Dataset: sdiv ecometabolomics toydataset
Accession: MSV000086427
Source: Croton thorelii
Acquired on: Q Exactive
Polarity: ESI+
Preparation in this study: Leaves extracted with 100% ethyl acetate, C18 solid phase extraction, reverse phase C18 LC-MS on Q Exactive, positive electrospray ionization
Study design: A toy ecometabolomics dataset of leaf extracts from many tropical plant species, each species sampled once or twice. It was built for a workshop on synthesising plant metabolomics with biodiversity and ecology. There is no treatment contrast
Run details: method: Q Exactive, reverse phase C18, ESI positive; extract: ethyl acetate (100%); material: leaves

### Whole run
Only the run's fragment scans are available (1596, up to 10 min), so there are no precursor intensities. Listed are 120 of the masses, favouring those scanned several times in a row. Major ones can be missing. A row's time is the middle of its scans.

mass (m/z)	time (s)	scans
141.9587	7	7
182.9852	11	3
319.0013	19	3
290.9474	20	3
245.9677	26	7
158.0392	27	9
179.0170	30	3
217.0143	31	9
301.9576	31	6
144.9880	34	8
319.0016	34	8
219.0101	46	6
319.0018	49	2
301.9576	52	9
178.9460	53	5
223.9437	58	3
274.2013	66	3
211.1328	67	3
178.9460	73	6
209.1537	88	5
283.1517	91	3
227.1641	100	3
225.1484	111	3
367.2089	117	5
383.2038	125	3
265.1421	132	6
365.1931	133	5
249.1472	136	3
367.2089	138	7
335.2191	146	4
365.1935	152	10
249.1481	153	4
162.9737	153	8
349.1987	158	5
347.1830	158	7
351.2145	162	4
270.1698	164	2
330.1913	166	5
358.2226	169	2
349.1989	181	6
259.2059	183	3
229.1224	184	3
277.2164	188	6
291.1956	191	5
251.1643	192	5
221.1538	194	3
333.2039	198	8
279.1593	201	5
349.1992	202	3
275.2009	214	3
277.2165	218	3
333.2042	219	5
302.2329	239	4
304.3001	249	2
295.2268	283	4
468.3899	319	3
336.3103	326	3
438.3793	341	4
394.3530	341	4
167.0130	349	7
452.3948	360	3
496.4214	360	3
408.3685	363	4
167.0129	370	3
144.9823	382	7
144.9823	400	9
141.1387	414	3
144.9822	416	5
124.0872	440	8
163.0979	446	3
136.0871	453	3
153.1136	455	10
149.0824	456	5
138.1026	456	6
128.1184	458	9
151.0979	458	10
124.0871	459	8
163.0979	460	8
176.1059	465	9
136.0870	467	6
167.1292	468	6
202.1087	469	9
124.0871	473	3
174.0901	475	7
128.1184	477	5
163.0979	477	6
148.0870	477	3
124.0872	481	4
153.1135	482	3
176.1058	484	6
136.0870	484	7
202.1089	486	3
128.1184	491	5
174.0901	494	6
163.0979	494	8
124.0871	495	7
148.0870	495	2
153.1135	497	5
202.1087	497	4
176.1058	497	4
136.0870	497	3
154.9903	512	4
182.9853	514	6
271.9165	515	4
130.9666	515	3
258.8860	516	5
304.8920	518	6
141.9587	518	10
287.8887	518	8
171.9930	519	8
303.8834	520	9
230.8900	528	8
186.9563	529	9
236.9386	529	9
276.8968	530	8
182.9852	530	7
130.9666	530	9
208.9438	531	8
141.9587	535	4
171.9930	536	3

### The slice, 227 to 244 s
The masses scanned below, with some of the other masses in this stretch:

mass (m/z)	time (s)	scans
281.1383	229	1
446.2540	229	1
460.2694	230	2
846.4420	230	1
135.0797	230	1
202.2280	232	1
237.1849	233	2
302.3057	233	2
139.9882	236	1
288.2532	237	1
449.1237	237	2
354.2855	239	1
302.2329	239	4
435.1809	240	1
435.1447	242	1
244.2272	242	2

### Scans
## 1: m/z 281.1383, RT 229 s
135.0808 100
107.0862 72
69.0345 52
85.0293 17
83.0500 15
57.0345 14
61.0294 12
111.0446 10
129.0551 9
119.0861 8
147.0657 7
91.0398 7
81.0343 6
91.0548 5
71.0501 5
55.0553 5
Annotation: Composition C15H21O5+; not identified further. (p = 1.00).
Annotated peaks: 147.0657 = C6H11O4+ (loss of C9H10O) | 135.0808 = C9H11O+ (loss of C6H10O4) | 129.0551 = C6H9O3+ (loss of C9H12O2) | 119.0861 = C9H11+ (loss of C6H10O5) | 111.0446 = C6H7O2+ (loss of C9H14O3) | 107.0862 = C8H11+ (loss of C7H10O5) | 91.0548 = C7H7+ (loss of C8H14O5) | 91.0398 = C3H7O3+ (loss of C12H14O2) | 85.0293 = C4H5O2+ (loss of C11H16O3) | 83.0500 = C5H7O+ (loss of C10H14O4) | 81.0343 = C5H5O+ | 71.0501 = C4H7O+ | 69.0345 = C4H5O+ | 61.0294 = C2H5O2+ | 57.0345 = C3H5O+ | 55.0553 = C4H7+
Structure candidates for C15H22O6 [M+H-H2O]+, most likely first: Cc1ccc(C2OC(CO)C(O)C(C(O)CO)O2)cc1C, p=0.27 | Cc1ccc(C2OCC(O)C(C(O)C(O)CO)O2)cc1C, p=0.09 | Cc1ccc(C2OCC(O)C(C(O)C(O)CO)O2)c(C)c1, p=0.07 | something else, p=0.57

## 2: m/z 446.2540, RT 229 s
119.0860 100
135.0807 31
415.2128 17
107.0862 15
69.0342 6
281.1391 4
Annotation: Composition C25H36NO6+; not identified further. (p = 1.00).
Annotated peaks: 415.2128 = C24H31O6+ (loss of CH5N) | 281.1391 = C15H21O5+ (loss of C10H15NO) | 135.0807 = C9H11O+ | 119.0860 = C9H11+ | 107.0862 = C8H11+ | 69.0342 = C4H5O+

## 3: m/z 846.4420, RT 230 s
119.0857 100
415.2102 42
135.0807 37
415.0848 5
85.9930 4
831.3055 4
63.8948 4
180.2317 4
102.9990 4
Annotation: Fragments with one fitting formula: 135.0807 C9H11O+, 119.0857 C9H11+.

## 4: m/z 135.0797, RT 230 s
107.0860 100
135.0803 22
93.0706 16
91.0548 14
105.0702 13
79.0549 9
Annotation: Mass differences fit CO to 107.0860, CH2O to 105.0702. Fragments with one fitting formula: 107.0860 C8H11+, 105.0702 C8H9+, 93.0706 C7H9+, 91.0548 C7H7+, 79.0549 C6H7+.

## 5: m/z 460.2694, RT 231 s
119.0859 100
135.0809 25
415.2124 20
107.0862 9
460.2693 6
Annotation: Mass differences fit C2H7N to 415.2124. Candidate ion formulas, none certain: C26H38NO6+, score 0.83. Under C26H38NO6+: fragment formulas: 415.2124 C24H31O6+, 135.0809 C9H11O+, 119.0859 C9H11+, 107.0862 C8H11+.

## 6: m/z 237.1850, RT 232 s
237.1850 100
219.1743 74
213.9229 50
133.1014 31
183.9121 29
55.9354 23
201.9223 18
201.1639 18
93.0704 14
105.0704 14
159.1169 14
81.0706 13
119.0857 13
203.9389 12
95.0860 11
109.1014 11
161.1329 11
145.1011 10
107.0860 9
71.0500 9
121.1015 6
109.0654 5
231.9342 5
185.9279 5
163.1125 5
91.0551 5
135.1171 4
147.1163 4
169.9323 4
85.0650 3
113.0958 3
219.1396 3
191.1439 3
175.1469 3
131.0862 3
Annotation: Likely formula C15H24O2 ([M+H]+, ion C15H25O2+). (p = 0.70).
Annotated peaks: 237.1850 = C15H25O2+ precursor | 219.1743 = C15H23O+ (loss of H2O) | 201.1639 = C15H21+ (loss of 2 H2O) | 191.1439 = C13H19O+ (loss of C2H6O) | 163.1125 = C11H15O+ (loss of C4H10O) | 161.1329 = C12H17+ (loss of C3H8O2) | 159.1169 = C12H15+ | 135.1171 = C10H15+ (loss of C5H10O2) | 133.1014 = C10H13+ (loss of C5H12O2) | 121.1015 = C9H13+ (loss of C6H12O2) | 119.0857 = C9H11+ (loss of C6H14O2) | 113.0958 = C7H13O+ (loss of C8H12O) | 109.1014 = C8H13+ (loss of C7H12O2) | 109.0654 = C7H9O+ (loss of C8H16O) | 107.0860 = C8H11+ (loss of C7H14O2) | 105.0704 = C8H9+ (loss of C7H16O2) | 95.0860 = C7H11+ (loss of C8H14O2) | 93.0704 = C7H9+ (loss of C8H16O2) | 91.0551 = C7H7+ (loss of C8H18O2) | 85.0650 = C5H9O+ (loss of C10H16O) | 81.0706 = C6H9+ (loss of C9H16O2) | 71.0500 = C4H7O+ (loss of C11H18O)

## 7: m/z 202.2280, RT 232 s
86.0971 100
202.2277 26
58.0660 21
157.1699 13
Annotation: Composition C11H28N3+; not identified further. (p = 1.00). Class: Organonitrogen compounds.
Annotated peaks: 202.2277 = C11H28N3+ precursor | 157.1699 = C9H21N2+ (loss of C2H7N) | 86.0971 = C5H12N+ (loss of C6H16N2) | 58.0660 = C3H8N+ (loss of C8H20N2)
Structure candidates for C11H27N3 [M+H]+, most likely first: 2,6,10-Trimethyl-2,6,10-triazaundecane, CN(C)CCCN(C)CCCN(C)C, p=0.51 | something else, p=0.49

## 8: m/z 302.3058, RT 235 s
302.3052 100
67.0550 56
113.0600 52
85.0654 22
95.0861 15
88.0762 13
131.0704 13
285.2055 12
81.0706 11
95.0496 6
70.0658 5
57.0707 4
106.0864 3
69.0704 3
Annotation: Composition C18H40NO2+; not identified further. (p = 1.00).
Annotated peaks: 302.3052 = C18H40NO2+ precursor | 95.0861 = C7H11+ | 85.0654 = C5H9O+ | 81.0706 = C6H9+ | 69.0704 = C5H9+ | 67.0550 = C5H7+ | 57.0707 = C4H9+

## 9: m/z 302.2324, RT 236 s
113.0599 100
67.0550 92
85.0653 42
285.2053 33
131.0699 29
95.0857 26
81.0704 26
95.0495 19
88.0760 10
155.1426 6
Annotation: Composition C16H32NO4+; not identified further. (p = 1.00).
Annotated peaks: 155.1426 = C10H19O+ (loss of C6H13NO3) | 131.0699 = C6H11O3+ (loss of C10H21NO) | 113.0599 = C6H9O2+ (loss of C10H23NO2) | 95.0857 = C7H11+ | 95.0495 = C6H7O+ | 85.0653 = C5H9O+ | 81.0704 = C6H9+ | 67.0550 = C5H7+

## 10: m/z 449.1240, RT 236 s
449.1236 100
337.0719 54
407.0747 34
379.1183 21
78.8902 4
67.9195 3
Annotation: Tentative composition C25H21O8+. Possibly formed in the source. (p = 0.86).
Annotated peaks: 449.1236 = C25H21O8+ precursor | 379.1183 = C22H19O6+ (loss of C3H2O2) | 337.0719 = C19H13O6+ (loss of C6H8O2)

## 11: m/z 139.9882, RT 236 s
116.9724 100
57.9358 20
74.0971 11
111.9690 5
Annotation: Likely inorganic or metal-containing ion. This scan alone may not settle the call. (p = 0.77)

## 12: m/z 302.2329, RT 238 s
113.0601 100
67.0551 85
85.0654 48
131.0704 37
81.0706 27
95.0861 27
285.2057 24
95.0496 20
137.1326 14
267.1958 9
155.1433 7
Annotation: Likely formula C16H28O4 ([M+NH4]+, ion C16H32NO4+). (p = 0.94).
Annotated peaks: 267.1958 = C16H27O3+ (loss of H2O + NH3) | 155.1433 = C10H19O+ (loss of C6H13NO3) | 137.1326 = C10H17+ (loss of C6H15NO4) | 131.0704 = C6H11O3+ (loss of C10H21NO) | 113.0601 = C6H9O2+ (loss of C10H23NO2) | 95.0861 = C7H11+ | 95.0496 = C6H7O+ | 85.0654 = C5H9O+ | 81.0706 = C6H9+ | 67.0551 = C5H7+

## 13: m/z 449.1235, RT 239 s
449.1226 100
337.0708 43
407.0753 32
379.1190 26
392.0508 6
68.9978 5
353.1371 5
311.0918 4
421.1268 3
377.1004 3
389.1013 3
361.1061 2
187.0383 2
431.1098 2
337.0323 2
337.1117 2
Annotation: Tentative composition C25H21O8+. Possibly formed in the source. (p = 0.79).
Annotated peaks: 449.1226 = C25H21O8+ precursor | 379.1190 = C22H19O6+ (loss of C3H2O2) | 337.0708 = C19H13O6+ (loss of C6H8O2) | 311.0918 = C18H15O5+ (loss of C7H6O3) | 68.9978 = C3HO2+

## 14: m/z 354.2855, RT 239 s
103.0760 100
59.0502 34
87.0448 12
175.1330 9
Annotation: Likely formula C17H36O6 ([M+NH4]+, ion C17H40NO6+). (p = 0.95). Class: Organooxygen compounds.
Annotated peaks: 175.1330 = C9H19O3+ | 103.0760 = C5H11O2+ | 87.0448 = C4H7O2+ | 59.0502 = C3H7O+
Structure candidates for C17H36O6 [M+NH4]+, most likely first: CCCCOCCOCCOCOCCOCCOCCCC, p=0.42 | something else, p=0.58

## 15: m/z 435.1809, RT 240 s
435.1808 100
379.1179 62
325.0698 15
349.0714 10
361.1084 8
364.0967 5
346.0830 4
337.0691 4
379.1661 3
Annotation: Likely formula C26H26O6 ([M+H]+, ion C26H27O6+). (p = 0.91).
Annotated peaks: 435.1808 = C26H27O6+ precursor | 379.1179 = C22H19O6+ (loss of C4H8) | 361.1084 = C22H17O5+ (loss of C4H10O) | 349.0714 = C20H13O6+ (loss of C6H14)
Structure candidates for C26H26O6 [M+H]+, most likely first: COc1cc(-c2coc3c4c(c(CC=C(C)C)c(O)c3c2=O)OC(C)(C)C=C4)ccc1O (in silico), p=0.04 | COc1ccc(-c2coc3c(CC=C(C)C)c4c(c(O)c3c2=O)C=CC(C)(C)O4)cc1O (in silico), p=0.04 | COc1ccc(-c2coc3c4c(c(CC=C(C)C)c(O)c3c2=O)OC(C)(C)C=C4)cc1O (in silico), p=0.03 | something else, p=0.89

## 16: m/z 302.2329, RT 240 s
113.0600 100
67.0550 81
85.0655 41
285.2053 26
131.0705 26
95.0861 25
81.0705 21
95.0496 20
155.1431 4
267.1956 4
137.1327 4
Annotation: Composition C16H32NO4+; not identified further. (p = 1.00).
Annotated peaks: 267.1956 = C16H27O3+ (loss of H2O + NH3) | 155.1431 = C10H19O+ (loss of C6H13NO3) | 137.1327 = C10H17+ (loss of C6H15NO4) | 131.0705 = C6H11O3+ (loss of C10H21NO) | 113.0600 = C6H9O2+ (loss of C10H23NO2) | 95.0861 = C7H11+ | 95.0496 = C6H7O+ | 85.0655 = C5H9O+ | 81.0705 = C6H9+ | 67.0550 = C5H7+

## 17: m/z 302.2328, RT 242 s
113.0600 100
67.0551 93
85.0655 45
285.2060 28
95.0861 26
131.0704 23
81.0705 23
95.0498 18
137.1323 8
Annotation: Likely formula C16H28O4 ([M+NH4]+, ion C16H32NO4+). (p = 0.93).
Annotated peaks: 285.2060 = C16H29O4+ (loss of NH3) | 137.1323 = C10H17+ (loss of C6H15NO4) | 131.0704 = C6H11O3+ (loss of C10H21NO) | 113.0600 = C6H9O2+ (loss of C10H23NO2) | 95.0861 = C7H11+ | 95.0498 = C6H7O+ | 85.0655 = C5H9O+ | 81.0705 = C6H9+ | 67.0551 = C5H7+

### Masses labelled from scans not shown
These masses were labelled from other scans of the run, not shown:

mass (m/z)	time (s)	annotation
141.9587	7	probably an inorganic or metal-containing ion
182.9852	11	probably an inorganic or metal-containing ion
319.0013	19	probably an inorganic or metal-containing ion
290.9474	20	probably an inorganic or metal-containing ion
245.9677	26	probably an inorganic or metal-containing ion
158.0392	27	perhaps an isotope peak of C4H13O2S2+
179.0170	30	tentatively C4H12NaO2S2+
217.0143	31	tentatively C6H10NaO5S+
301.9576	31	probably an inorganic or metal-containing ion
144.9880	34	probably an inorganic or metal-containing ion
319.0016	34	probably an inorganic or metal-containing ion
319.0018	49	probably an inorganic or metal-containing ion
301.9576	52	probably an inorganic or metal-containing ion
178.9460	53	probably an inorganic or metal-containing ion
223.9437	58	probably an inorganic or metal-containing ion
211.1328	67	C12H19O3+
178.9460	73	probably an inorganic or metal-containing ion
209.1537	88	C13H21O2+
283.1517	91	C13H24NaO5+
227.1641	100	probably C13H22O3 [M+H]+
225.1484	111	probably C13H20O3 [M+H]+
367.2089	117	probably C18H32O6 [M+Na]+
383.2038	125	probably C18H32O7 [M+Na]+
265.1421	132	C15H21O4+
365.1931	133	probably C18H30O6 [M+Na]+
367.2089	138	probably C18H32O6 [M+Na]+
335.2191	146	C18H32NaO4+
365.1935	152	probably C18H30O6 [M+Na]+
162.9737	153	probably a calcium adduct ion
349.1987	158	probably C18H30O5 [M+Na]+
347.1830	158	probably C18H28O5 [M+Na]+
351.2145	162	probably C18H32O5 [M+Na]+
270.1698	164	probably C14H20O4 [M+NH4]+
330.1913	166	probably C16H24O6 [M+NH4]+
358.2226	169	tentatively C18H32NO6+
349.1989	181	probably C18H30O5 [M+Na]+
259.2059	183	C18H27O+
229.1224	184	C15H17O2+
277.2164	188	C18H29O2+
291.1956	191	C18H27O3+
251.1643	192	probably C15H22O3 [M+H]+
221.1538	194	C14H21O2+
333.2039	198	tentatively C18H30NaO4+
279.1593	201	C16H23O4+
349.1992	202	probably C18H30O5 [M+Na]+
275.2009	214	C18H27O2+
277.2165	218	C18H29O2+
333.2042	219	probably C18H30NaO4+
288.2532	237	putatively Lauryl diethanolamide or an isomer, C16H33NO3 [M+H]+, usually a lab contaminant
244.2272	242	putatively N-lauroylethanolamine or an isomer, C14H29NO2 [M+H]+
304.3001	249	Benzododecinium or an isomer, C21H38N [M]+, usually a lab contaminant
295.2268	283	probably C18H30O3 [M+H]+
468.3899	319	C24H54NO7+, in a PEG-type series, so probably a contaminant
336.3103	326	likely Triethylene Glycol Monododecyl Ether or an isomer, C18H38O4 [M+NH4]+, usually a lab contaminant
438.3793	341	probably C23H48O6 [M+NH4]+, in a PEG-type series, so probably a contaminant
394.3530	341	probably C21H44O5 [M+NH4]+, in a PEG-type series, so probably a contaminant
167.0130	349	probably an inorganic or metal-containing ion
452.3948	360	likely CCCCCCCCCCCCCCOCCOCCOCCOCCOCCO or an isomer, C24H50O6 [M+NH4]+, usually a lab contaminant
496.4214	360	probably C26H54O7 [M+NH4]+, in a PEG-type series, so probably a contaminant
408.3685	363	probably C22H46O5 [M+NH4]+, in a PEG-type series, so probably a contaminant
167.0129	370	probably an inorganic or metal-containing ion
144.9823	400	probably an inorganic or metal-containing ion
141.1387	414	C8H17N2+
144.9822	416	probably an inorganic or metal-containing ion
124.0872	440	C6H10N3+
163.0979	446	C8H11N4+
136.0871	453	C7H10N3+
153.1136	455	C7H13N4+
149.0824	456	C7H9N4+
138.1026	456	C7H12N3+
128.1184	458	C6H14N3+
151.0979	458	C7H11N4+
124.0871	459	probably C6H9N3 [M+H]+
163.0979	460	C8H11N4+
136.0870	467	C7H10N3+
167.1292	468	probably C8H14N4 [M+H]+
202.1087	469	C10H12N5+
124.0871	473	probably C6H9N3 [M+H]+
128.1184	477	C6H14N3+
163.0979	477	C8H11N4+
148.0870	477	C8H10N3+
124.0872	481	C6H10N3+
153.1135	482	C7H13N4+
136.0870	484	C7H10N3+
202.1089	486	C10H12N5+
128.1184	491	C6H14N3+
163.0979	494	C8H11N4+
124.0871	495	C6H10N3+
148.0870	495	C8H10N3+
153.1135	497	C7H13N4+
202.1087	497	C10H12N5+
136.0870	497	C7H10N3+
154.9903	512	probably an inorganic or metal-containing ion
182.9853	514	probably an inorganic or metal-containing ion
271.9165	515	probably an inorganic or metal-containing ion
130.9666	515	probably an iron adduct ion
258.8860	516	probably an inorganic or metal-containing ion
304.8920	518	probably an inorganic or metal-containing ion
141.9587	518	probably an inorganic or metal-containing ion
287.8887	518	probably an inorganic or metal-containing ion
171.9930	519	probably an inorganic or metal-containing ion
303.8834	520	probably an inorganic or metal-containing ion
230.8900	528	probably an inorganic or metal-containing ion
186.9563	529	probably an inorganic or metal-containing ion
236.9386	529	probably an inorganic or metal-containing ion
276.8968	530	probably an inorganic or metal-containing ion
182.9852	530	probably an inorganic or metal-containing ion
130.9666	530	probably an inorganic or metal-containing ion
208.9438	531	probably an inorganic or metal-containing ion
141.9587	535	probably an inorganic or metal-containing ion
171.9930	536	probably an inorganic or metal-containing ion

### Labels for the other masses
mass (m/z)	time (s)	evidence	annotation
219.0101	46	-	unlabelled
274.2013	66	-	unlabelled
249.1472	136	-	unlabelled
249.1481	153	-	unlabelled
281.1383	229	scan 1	C15H21O5+
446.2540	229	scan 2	C25H36NO6+
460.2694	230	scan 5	unlabelled
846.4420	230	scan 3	unlabelled
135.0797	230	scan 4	unlabelled
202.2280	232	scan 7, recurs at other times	C11H28N3+ (perhaps background, or a peak's tail)
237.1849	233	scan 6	probably C15H24O2 [M+H]+
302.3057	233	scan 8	C18H40NO2+
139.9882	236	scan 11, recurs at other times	probably an inorganic or metal-containing ion (perhaps background, or a peak's tail)
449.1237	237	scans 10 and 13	tentatively C25H21O8+
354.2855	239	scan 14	probably C17H36O6 [M+NH4]+
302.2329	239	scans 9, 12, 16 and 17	probably C16H28O4 [M+NH4]+
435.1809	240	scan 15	probably C26H26O6 [M+H]+
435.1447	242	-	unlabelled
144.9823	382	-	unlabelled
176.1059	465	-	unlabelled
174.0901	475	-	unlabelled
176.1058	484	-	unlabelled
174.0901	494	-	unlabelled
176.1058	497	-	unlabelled